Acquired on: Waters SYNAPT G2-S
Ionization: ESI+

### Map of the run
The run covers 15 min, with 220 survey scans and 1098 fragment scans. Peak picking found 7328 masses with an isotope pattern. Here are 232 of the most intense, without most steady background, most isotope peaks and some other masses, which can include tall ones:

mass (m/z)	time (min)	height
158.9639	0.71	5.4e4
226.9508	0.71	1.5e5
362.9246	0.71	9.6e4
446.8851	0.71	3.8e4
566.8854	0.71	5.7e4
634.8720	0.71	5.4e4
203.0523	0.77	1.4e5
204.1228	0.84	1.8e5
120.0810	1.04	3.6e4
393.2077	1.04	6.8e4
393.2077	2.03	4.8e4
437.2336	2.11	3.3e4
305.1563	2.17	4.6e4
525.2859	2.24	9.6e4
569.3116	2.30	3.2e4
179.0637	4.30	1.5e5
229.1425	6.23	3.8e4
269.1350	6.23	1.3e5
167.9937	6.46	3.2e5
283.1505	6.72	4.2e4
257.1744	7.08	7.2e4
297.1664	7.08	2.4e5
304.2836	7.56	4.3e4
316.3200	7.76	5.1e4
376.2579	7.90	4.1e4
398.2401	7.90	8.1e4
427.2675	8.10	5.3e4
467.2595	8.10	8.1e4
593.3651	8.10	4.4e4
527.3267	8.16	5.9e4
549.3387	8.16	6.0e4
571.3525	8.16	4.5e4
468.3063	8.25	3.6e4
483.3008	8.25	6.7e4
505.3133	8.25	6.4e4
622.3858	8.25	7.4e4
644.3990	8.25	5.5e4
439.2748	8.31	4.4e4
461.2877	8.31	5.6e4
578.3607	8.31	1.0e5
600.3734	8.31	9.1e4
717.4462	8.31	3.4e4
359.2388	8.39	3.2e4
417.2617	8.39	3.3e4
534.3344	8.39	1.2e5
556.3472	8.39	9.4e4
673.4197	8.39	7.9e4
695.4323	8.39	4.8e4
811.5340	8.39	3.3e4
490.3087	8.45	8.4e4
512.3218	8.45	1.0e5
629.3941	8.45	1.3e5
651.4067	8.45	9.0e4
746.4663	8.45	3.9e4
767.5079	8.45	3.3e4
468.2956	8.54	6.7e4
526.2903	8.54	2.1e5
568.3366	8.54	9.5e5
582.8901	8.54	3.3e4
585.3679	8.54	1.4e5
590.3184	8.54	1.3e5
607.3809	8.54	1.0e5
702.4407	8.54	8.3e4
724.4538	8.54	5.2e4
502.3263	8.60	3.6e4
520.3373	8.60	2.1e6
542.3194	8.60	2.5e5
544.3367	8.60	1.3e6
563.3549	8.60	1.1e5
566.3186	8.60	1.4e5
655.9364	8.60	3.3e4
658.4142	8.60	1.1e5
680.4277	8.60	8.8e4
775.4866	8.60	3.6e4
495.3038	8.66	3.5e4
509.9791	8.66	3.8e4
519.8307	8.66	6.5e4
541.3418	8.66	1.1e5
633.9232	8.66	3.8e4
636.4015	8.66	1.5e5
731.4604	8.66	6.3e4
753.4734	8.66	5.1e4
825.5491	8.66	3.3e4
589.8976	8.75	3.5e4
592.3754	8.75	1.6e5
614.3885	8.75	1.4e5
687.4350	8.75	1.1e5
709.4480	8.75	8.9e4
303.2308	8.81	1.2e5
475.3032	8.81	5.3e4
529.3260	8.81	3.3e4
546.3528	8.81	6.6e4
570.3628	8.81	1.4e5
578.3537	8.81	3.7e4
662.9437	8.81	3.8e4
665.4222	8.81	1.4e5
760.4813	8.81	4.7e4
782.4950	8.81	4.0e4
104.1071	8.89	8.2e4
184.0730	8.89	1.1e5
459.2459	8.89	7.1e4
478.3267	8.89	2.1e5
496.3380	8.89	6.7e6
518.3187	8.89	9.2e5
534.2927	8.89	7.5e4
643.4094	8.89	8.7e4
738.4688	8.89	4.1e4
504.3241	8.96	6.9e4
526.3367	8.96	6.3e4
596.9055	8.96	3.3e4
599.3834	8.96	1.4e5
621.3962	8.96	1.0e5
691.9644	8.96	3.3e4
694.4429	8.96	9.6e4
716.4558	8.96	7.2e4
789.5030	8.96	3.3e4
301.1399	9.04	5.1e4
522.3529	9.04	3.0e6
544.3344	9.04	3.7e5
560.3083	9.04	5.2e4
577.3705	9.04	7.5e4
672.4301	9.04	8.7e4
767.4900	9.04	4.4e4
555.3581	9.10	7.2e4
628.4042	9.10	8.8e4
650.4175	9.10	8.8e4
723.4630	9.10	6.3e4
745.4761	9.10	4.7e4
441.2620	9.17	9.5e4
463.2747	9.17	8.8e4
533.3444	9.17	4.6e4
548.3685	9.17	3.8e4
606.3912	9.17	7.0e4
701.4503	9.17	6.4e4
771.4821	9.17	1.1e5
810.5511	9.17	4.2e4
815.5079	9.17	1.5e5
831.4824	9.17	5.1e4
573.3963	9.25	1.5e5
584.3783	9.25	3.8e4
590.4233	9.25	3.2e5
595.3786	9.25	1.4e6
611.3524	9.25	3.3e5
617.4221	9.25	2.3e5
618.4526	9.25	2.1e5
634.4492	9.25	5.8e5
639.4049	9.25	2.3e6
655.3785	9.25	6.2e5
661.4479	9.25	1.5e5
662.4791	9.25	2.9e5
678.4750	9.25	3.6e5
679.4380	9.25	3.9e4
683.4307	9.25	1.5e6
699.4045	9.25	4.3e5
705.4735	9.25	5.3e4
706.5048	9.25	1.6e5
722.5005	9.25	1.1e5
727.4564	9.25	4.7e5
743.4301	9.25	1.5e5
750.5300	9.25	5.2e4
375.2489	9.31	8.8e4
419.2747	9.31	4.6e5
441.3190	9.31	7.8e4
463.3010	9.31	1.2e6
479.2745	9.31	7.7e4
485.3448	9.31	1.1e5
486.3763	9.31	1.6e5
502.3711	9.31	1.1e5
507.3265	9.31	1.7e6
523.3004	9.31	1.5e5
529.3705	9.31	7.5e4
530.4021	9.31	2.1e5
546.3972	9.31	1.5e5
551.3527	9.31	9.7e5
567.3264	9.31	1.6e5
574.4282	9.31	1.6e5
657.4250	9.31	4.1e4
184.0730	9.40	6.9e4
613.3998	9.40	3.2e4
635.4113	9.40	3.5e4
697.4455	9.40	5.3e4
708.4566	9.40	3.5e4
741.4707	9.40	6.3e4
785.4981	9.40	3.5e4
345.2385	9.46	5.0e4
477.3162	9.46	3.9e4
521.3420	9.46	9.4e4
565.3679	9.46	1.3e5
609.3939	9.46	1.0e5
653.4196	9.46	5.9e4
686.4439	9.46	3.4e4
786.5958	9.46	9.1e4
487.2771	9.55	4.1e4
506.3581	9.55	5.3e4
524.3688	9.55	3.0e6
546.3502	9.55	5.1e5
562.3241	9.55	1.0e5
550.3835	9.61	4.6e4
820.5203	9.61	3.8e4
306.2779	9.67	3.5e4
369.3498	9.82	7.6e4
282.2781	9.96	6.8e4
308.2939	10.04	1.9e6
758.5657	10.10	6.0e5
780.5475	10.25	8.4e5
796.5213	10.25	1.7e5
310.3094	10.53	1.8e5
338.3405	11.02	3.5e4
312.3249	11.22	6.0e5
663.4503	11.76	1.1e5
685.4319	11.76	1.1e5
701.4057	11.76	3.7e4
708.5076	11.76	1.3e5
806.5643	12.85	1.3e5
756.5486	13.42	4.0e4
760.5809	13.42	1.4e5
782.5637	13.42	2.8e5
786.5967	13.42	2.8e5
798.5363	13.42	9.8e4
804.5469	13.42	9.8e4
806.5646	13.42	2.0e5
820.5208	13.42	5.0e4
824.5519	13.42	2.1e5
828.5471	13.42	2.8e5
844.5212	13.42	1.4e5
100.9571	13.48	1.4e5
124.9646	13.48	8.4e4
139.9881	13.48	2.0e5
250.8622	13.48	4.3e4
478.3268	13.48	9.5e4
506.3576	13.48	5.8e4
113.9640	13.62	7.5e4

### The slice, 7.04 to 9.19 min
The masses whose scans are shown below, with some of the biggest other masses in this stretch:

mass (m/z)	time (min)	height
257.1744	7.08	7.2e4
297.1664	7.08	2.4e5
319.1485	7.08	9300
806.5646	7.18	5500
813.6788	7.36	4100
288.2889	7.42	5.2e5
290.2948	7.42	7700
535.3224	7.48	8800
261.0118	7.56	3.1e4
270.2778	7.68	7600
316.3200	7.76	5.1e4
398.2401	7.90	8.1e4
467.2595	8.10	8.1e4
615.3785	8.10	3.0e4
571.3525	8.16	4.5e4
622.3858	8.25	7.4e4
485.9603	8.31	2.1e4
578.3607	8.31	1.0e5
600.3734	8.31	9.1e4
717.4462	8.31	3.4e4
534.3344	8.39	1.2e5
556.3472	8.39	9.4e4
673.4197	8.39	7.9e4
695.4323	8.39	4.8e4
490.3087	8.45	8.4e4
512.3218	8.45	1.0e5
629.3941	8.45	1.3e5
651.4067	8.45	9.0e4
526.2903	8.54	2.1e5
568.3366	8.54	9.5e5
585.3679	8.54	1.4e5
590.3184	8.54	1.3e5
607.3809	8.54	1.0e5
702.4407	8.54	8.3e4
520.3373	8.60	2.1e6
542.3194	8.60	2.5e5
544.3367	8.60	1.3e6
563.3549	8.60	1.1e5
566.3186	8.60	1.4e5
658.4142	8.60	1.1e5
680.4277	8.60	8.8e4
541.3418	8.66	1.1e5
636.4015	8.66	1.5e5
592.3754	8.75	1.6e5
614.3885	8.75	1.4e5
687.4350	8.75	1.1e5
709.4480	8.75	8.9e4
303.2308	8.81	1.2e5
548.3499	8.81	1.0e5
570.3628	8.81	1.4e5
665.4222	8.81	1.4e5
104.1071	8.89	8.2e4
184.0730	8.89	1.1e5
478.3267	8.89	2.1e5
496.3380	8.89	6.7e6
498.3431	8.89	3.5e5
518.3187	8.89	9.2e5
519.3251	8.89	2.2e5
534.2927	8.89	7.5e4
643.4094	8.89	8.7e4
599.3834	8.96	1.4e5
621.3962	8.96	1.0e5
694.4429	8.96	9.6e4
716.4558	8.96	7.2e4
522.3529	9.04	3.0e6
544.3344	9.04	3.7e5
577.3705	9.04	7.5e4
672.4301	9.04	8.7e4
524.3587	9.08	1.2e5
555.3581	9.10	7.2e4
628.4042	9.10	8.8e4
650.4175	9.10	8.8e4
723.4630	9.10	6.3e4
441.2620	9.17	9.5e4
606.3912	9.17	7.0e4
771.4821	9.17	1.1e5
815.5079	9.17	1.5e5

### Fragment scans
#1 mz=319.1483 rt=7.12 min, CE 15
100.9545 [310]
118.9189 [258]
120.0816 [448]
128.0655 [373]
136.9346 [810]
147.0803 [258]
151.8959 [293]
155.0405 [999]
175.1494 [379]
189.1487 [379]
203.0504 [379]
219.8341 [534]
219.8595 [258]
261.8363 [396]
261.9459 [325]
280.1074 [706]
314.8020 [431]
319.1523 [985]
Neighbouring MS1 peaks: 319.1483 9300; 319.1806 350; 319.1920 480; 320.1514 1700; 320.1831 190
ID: No annotation.

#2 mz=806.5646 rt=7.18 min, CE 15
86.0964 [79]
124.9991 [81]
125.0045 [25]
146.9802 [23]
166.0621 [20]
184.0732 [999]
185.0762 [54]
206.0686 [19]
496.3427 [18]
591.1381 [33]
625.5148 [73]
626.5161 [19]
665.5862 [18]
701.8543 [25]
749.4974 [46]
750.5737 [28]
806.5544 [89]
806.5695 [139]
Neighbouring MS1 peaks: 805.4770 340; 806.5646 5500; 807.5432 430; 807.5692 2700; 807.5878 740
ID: Probably PC 38:6, C46H80NO8P, as [M+H]+. This scan alone may not settle the call.
Peaks: m/z 806.5695 precursor; m/z 184.0732 C5H15NO4P+; m/z 124.9991 C2H6O4P+; m/z 86.0964 C5H12N+

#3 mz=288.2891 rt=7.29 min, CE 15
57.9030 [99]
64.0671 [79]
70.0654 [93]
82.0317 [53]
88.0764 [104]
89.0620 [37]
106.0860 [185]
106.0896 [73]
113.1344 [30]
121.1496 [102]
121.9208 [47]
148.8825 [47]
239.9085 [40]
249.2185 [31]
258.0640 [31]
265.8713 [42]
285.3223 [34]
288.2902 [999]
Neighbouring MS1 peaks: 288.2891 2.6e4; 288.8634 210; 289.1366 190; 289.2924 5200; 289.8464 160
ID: Best ion formula, uncertain: C17H38NO2+.

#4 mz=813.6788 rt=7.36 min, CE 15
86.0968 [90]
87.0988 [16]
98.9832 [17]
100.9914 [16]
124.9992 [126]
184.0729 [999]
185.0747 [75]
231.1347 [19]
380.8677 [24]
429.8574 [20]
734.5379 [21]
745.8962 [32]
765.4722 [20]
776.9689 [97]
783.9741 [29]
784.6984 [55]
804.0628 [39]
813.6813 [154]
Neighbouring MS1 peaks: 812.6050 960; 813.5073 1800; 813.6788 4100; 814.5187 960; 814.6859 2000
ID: [M+H]+ of SM 42:2;O2, C47H93N2O6P. This scan alone may not settle the call. The spectrum may be mixed.
Peaks: m/z 813.6813 precursor; m/z 184.0729 C5H15NO4P+; m/z 86.0968 C5H12N+

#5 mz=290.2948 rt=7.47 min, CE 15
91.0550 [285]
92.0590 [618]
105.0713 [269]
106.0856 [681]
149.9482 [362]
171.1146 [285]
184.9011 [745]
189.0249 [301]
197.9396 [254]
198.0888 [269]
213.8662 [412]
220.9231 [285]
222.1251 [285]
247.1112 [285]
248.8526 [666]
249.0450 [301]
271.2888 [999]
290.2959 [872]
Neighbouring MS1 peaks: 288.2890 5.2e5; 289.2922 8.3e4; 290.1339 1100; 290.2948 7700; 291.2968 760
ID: Unassigned.

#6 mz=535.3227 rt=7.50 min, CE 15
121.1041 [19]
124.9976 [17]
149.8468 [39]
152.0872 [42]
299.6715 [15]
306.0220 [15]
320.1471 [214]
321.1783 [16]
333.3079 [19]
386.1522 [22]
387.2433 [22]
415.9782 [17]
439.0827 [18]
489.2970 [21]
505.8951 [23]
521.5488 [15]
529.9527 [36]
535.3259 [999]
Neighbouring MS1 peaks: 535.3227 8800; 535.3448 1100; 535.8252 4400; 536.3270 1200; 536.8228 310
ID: Likely multiply charged ion. Another ion of the same compound would help confirm this.

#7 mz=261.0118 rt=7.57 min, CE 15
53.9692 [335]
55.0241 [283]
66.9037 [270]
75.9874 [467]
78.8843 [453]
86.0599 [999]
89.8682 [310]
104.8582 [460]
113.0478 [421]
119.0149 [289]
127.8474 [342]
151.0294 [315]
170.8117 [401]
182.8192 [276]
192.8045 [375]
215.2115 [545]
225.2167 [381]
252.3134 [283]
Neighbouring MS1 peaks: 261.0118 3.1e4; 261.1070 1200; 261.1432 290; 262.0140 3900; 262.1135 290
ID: Not annotated.

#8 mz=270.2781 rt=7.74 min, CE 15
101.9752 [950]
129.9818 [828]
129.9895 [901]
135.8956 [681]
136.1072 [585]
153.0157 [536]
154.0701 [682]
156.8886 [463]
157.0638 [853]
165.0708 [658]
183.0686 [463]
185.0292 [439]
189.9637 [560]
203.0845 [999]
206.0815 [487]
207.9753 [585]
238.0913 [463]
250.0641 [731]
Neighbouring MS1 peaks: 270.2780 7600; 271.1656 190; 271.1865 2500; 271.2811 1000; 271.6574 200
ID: Best ion formula, uncertain: C17H36NO+. Some main peaks are unassigned, so the spectrum may be mixed.

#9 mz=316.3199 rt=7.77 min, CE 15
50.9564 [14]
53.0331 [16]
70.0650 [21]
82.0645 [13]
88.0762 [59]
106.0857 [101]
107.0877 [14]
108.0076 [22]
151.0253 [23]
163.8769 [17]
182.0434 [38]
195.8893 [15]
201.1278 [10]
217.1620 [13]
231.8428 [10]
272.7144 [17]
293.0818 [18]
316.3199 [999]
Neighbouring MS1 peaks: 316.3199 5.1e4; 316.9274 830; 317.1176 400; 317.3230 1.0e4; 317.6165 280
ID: Best ion formula, uncertain: C19H42NO2+.

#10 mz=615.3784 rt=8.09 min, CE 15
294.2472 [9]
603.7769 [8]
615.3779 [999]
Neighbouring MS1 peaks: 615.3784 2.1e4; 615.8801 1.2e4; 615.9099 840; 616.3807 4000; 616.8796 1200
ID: Likely multiply charged ion. Another ion of the same compound would help confirm this.

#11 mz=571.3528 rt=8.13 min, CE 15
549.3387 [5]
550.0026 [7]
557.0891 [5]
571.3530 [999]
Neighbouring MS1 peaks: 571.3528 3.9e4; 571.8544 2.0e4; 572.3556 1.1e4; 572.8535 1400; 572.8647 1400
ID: Likely multiply charged ion. Another ion of the same compound would help confirm this.

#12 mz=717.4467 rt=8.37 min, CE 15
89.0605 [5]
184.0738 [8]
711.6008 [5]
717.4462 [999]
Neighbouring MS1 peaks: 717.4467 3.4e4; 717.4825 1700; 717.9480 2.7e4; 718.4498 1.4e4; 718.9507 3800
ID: Likely multiply charged ion. Another ion of the same compound would help confirm this. The spectrum may be mixed.

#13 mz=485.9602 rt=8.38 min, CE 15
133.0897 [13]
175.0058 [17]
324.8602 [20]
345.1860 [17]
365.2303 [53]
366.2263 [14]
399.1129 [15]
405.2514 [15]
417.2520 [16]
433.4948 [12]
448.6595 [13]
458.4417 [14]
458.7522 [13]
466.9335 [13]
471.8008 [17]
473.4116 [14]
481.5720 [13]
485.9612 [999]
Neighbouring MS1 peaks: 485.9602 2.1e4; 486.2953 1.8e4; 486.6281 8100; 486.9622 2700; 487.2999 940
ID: Likely multiply charged ion. Another ion of the same compound would help confirm this. The spectrum may be mixed.

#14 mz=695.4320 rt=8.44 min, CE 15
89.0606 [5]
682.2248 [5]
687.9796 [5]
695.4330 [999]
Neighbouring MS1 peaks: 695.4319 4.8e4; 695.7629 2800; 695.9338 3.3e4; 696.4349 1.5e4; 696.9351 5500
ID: Likely multiply charged ion. Another ion of the same compound would help confirm this. The spectrum may be mixed.

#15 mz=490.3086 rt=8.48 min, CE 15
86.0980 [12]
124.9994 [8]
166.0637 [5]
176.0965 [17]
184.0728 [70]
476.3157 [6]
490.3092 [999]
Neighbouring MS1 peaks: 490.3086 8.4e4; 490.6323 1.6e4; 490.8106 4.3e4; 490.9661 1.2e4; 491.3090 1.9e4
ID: Likely multiply charged ion. Another ion of the same compound would help confirm this.

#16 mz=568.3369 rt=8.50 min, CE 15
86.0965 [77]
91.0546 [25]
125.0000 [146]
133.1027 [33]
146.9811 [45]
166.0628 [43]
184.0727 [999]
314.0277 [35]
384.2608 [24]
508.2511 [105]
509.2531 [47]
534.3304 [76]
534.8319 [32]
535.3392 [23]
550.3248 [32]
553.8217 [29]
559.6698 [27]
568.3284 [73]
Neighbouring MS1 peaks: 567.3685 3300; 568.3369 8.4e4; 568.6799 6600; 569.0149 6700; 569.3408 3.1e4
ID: Probably LPC 22:6, C30H50NO7P, as [M+H]+.
Peaks: m/z 184.0727 C5H15NO4P+; m/z 166.0628 C5H13NO3P+; m/z 125.0000 C2H6O4P+; m/z 86.0965 C5H12N+

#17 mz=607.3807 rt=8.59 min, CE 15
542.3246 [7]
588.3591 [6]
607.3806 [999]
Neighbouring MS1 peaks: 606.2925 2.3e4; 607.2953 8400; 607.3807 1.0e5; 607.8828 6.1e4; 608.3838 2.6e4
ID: Likely multiply charged ion. Another ion of the same compound would help confirm this.

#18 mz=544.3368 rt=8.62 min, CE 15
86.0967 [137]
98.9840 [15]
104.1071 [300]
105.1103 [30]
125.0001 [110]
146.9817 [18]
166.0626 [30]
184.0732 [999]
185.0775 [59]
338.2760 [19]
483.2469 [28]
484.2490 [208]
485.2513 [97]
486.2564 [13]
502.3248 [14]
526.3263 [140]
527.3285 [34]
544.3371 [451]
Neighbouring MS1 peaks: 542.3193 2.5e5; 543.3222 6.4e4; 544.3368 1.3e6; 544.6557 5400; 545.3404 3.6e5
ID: Fragments are those of a lysophosphatidylcholine. Mass fits LPC 20:4, C28H50NO7P, as [M+H]+. The chain is known only by its carbons and double bonds.
Peaks: m/z 544.3371 precursor; m/z 526.3263 C28H49NO6P+ (loss of H2O); m/z 184.0732 C5H15NO4P+; m/z 125.0001 C2H6O4P+; m/z 104.1071 C5H14NO+; m/z 86.0967 C5H12N+

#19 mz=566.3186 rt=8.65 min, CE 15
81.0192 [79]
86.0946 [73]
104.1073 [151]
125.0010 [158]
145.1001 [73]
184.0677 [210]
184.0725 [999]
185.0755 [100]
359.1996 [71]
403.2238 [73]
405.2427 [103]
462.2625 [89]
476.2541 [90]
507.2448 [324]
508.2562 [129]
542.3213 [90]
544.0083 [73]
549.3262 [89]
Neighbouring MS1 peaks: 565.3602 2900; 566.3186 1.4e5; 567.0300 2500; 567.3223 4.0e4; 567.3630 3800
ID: Elutes with scan 18, and together they fit one molecule, C28H50NO7P, as [M+H]+ there and [M+Na]+ here. The ion is then C28H50NNaO7P+.
Peaks: m/z 508.2562 C25H42NaO7P+•; m/z 359.1996 C18H32O5P+; m/z 104.1073 C5H14NO+

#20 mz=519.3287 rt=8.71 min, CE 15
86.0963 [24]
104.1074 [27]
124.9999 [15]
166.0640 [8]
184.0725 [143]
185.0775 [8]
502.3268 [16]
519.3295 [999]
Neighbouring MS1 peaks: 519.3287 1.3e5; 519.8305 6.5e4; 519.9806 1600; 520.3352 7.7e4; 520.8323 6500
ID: Unknown.

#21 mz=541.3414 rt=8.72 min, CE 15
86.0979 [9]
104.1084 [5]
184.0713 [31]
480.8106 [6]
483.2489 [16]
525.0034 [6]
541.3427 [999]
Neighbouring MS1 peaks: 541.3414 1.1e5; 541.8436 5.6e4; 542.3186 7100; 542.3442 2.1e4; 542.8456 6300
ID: Likely multiply charged ion. Another ion of the same compound would help confirm this.

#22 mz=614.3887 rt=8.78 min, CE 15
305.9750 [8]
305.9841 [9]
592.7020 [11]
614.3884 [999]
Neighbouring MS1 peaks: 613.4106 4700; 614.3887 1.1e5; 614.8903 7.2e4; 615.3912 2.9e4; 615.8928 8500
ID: Likely multiply charged ion. Another ion of the same compound would help confirm this.

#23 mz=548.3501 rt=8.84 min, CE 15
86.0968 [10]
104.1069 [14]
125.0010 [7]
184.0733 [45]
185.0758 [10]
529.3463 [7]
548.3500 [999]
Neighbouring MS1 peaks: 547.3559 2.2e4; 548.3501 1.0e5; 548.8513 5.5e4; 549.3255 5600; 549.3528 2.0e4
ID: Likely multiply charged ion. Another ion of the same compound would help confirm this.

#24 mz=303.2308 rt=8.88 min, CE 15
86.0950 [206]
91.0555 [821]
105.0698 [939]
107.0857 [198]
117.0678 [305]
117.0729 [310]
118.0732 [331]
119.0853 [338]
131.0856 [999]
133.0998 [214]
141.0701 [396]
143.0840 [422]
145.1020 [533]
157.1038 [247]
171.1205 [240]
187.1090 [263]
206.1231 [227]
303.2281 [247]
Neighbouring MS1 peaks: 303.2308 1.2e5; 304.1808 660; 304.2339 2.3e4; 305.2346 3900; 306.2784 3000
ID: No confident match or formula.

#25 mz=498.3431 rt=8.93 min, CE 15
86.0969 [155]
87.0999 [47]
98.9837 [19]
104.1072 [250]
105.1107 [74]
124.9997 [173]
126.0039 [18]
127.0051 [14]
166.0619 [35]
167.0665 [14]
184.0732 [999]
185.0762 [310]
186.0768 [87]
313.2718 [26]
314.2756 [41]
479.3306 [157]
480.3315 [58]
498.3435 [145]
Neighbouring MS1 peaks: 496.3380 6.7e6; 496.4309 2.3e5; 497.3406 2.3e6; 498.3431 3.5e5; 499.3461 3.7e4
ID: Unknown.

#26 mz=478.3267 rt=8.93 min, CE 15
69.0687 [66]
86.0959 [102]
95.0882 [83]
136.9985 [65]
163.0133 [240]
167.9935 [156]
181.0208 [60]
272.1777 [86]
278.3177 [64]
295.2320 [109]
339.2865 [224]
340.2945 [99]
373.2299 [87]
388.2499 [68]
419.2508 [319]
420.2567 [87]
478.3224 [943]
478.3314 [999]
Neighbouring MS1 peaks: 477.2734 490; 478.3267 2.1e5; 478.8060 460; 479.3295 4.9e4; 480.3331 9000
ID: Best ion formula, uncertain: C24H49NO6P+. This scan alone may not settle the call.

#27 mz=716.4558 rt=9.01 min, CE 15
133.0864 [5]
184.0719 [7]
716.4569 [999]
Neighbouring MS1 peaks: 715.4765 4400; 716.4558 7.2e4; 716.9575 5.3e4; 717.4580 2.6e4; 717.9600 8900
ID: Likely multiply charged ion. Another ion of the same compound would help confirm this. The spectrum may be mixed.

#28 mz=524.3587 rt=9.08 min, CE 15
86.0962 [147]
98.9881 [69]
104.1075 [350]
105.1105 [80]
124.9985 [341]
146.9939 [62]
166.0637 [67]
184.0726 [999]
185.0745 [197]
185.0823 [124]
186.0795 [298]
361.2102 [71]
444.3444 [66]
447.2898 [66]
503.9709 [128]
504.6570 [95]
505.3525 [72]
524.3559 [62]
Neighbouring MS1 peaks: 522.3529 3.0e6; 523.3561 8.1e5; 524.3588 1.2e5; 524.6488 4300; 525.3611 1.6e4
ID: Best ion formula, uncertain: C26H53NO7P+. What was isolated is the M+2 isotope of that ion.

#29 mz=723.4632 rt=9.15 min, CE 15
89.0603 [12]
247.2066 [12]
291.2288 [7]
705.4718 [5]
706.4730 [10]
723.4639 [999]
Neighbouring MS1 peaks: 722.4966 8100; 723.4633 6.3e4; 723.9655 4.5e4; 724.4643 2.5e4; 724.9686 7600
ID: Likely multiply charged ion. Another ion of the same compound would help confirm this. The spectrum may be mixed.

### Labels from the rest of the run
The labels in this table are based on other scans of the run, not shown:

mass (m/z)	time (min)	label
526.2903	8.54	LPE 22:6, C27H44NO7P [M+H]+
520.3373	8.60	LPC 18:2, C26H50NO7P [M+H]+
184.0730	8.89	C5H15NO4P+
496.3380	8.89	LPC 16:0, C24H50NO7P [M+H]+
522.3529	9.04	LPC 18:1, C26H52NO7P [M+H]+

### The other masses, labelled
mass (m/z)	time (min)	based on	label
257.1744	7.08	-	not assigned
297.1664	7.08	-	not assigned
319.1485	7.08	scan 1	not assigned
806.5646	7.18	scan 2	likely PC 38:6, C46H80NO8P [M+H]+
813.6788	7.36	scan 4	likely SM 42:2;O2, C47H93N2O6P [M+H]+ (the spectrum may be mixed)
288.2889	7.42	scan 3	tentatively C17H38NO2+
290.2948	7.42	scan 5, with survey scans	probably an isotope peak of 288.2889
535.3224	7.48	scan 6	probably a multiply charged ion, in a PEG-type series, so probably a contaminant
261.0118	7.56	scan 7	not assigned
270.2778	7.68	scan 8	tentatively C17H36NO+ (the spectrum may be mixed)
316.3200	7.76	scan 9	tentatively C19H42NO2+
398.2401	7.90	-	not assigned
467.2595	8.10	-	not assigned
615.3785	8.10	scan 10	probably a multiply charged ion, in a PEG-type series, so probably a contaminant
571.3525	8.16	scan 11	probably a multiply charged ion, in a PEG-type series, so probably a contaminant
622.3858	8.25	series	probably a PEG-type polymer or detergent, in a series 44.026 Da apart in neutral mass
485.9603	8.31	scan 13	probably a multiply charged ion, in a PEG-type series, so probably a contaminant
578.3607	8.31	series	probably a PEG-type polymer or detergent, in a series 44.026 Da apart in neutral mass
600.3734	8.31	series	probably a PEG-type polymer or detergent, in a series 44.026 Da apart in neutral mass
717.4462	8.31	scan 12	probably a multiply charged ion, in a PEG-type series, so probably a contaminant
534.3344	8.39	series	probably a PEG-type polymer or detergent, in a series 44.026 Da apart in neutral mass
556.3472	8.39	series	probably a PEG-type polymer or detergent, in a series 44.026 Da apart in neutral mass
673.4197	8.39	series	probably a PEG-type polymer or detergent, in a series 44.026 Da apart in neutral mass
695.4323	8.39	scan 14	probably a multiply charged ion, in a PEG-type series, so probably a contaminant
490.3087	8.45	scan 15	probably a multiply charged ion, in a PEG-type series, so probably a contaminant
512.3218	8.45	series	probably a PEG-type polymer or detergent, in a series 44.026 Da apart in neutral mass
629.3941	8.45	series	probably a PEG-type polymer or detergent, in a series 44.026 Da apart in neutral mass
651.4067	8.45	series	probably a PEG-type polymer or detergent, in a series 44.026 Da apart in neutral mass
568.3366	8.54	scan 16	likely LPC 22:6, C30H50NO7P [M+H]+
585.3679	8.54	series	probably a PEG-type polymer or detergent, in a series 44.026 Da apart in neutral mass
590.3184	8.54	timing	probably [M+Na]+ of the molecule that gives 568.3366 (likely LPC 22:6)
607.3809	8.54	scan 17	probably a multiply charged ion, in a PEG-type series, so probably a contaminant
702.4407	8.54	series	probably a PEG-type polymer or detergent, in a series 44.026 Da apart in neutral mass
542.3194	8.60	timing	probably [M+Na]+ of the molecule that gives 520.3373 (LPC 18:2)
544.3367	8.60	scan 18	LPC 20:4, C28H50NO7P [M+H]+
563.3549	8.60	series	probably a PEG-type polymer or detergent, in a series 44.026 Da apart in neutral mass
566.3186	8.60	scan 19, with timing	probably [M+Na]+ of the molecule that gives 544.3367 (LPC 20:4)
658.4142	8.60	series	probably a PEG-type polymer or detergent, in a series 44.026 Da apart in neutral mass
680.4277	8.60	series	probably a PEG-type polymer or detergent, in a series 44.026 Da apart in neutral mass
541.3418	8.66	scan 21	probably a multiply charged ion, in a PEG-type series, so probably a contaminant
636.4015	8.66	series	probably a PEG-type polymer or detergent, in a series 44.026 Da apart in neutral mass
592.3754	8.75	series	probably a PEG-type polymer or detergent, in a series 44.026 Da apart in neutral mass
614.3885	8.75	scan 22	probably a multiply charged ion, in a PEG-type series, so probably a contaminant
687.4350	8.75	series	probably a PEG-type polymer or detergent, in a series 44.026 Da apart in neutral mass
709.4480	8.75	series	probably a PEG-type polymer or detergent, in a series 44.026 Da apart in neutral mass
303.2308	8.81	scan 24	not assigned
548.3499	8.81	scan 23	probably a multiply charged ion
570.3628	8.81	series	probably a PEG-type polymer or detergent, in a series 44.026 Da apart in neutral mass
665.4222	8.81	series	probably a PEG-type polymer or detergent, in a series 44.026 Da apart in neutral mass
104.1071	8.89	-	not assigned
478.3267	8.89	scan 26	tentatively C24H49NO6P+
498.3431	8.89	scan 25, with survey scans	probably an isotope peak of 496.3380
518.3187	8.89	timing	probably [M+Na]+ of the molecule that gives 496.3380 (LPC 16:0)
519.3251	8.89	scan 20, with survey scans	probably an isotope peak of 518.3187
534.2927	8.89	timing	probably [M+K]+ of the molecule that gives 496.3380 (LPC 16:0)
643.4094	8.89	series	probably a PEG-type polymer or detergent, in a series 44.026 Da apart in neutral mass
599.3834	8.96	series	probably a PEG-type polymer or detergent, in a series 44.026 Da apart in neutral mass
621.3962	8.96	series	probably a PEG-type polymer or detergent, in a series 44.026 Da apart in neutral mass
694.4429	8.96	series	probably a PEG-type polymer or detergent, in a series 44.026 Da apart in neutral mass
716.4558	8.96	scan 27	probably a multiply charged ion, in a PEG-type series, so probably a contaminant
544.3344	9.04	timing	probably [M+Na]+ of the molecule that gives 522.3529 (LPC 18:1)
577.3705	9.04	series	probably a PEG-type polymer or detergent, in a series 44.026 Da apart in neutral mass
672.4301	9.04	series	probably a PEG-type polymer or detergent, in a series 44.026 Da apart in neutral mass
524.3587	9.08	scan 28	perhaps an isotope peak of C26H53NO7P+
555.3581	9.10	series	probably a PEG-type polymer or detergent, in a series 44.026 Da apart in neutral mass
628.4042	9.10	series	probably a PEG-type polymer or detergent, in a series 44.026 Da apart in neutral mass
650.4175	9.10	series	probably a PEG-type polymer or detergent, in a series 44.026 Da apart in neutral mass
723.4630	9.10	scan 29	probably a multiply charged ion, in a PEG-type series, so probably a contaminant
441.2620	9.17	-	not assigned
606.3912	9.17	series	probably a PEG-type polymer or detergent, in a series 44.026 Da apart in neutral mass
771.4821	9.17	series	probably a PEG-type polymer or detergent, in a series 44.026 Da apart in neutral mass
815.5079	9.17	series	probably a PEG-type polymer or detergent, in a series 44.026 Da apart in neutral mass

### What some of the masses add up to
- At 8.54 min, 2 masses probably come from one molecule, likely LPC 22:6 (C30H50NO7P): 568.3366 [M+H]+ and 590.3184 [M+Na]+.
- At 8.60 min, 2 masses probably come from one molecule, LPC 20:4 (C28H50NO7P): 544.3367 [M+H]+ and 566.3186 [M+Na]+.
- At 8.60 min, 2 masses probably come from one molecule, LPC 18:2 (C26H50NO7P): 520.3373 [M+H]+ and 542.3194 [M+Na]+.
- At 8.89 min, 3 masses probably come from one molecule, LPC 16:0 (C24H50NO7P): 496.3380 [M+H]+, 518.3187 [M+Na]+ and 534.2927 [M+K]+.
- At 9.04 min, 2 masses probably come from one molecule, LPC 18:1 (C26H52NO7P): 522.3529 [M+H]+ and 544.3344 [M+Na]+.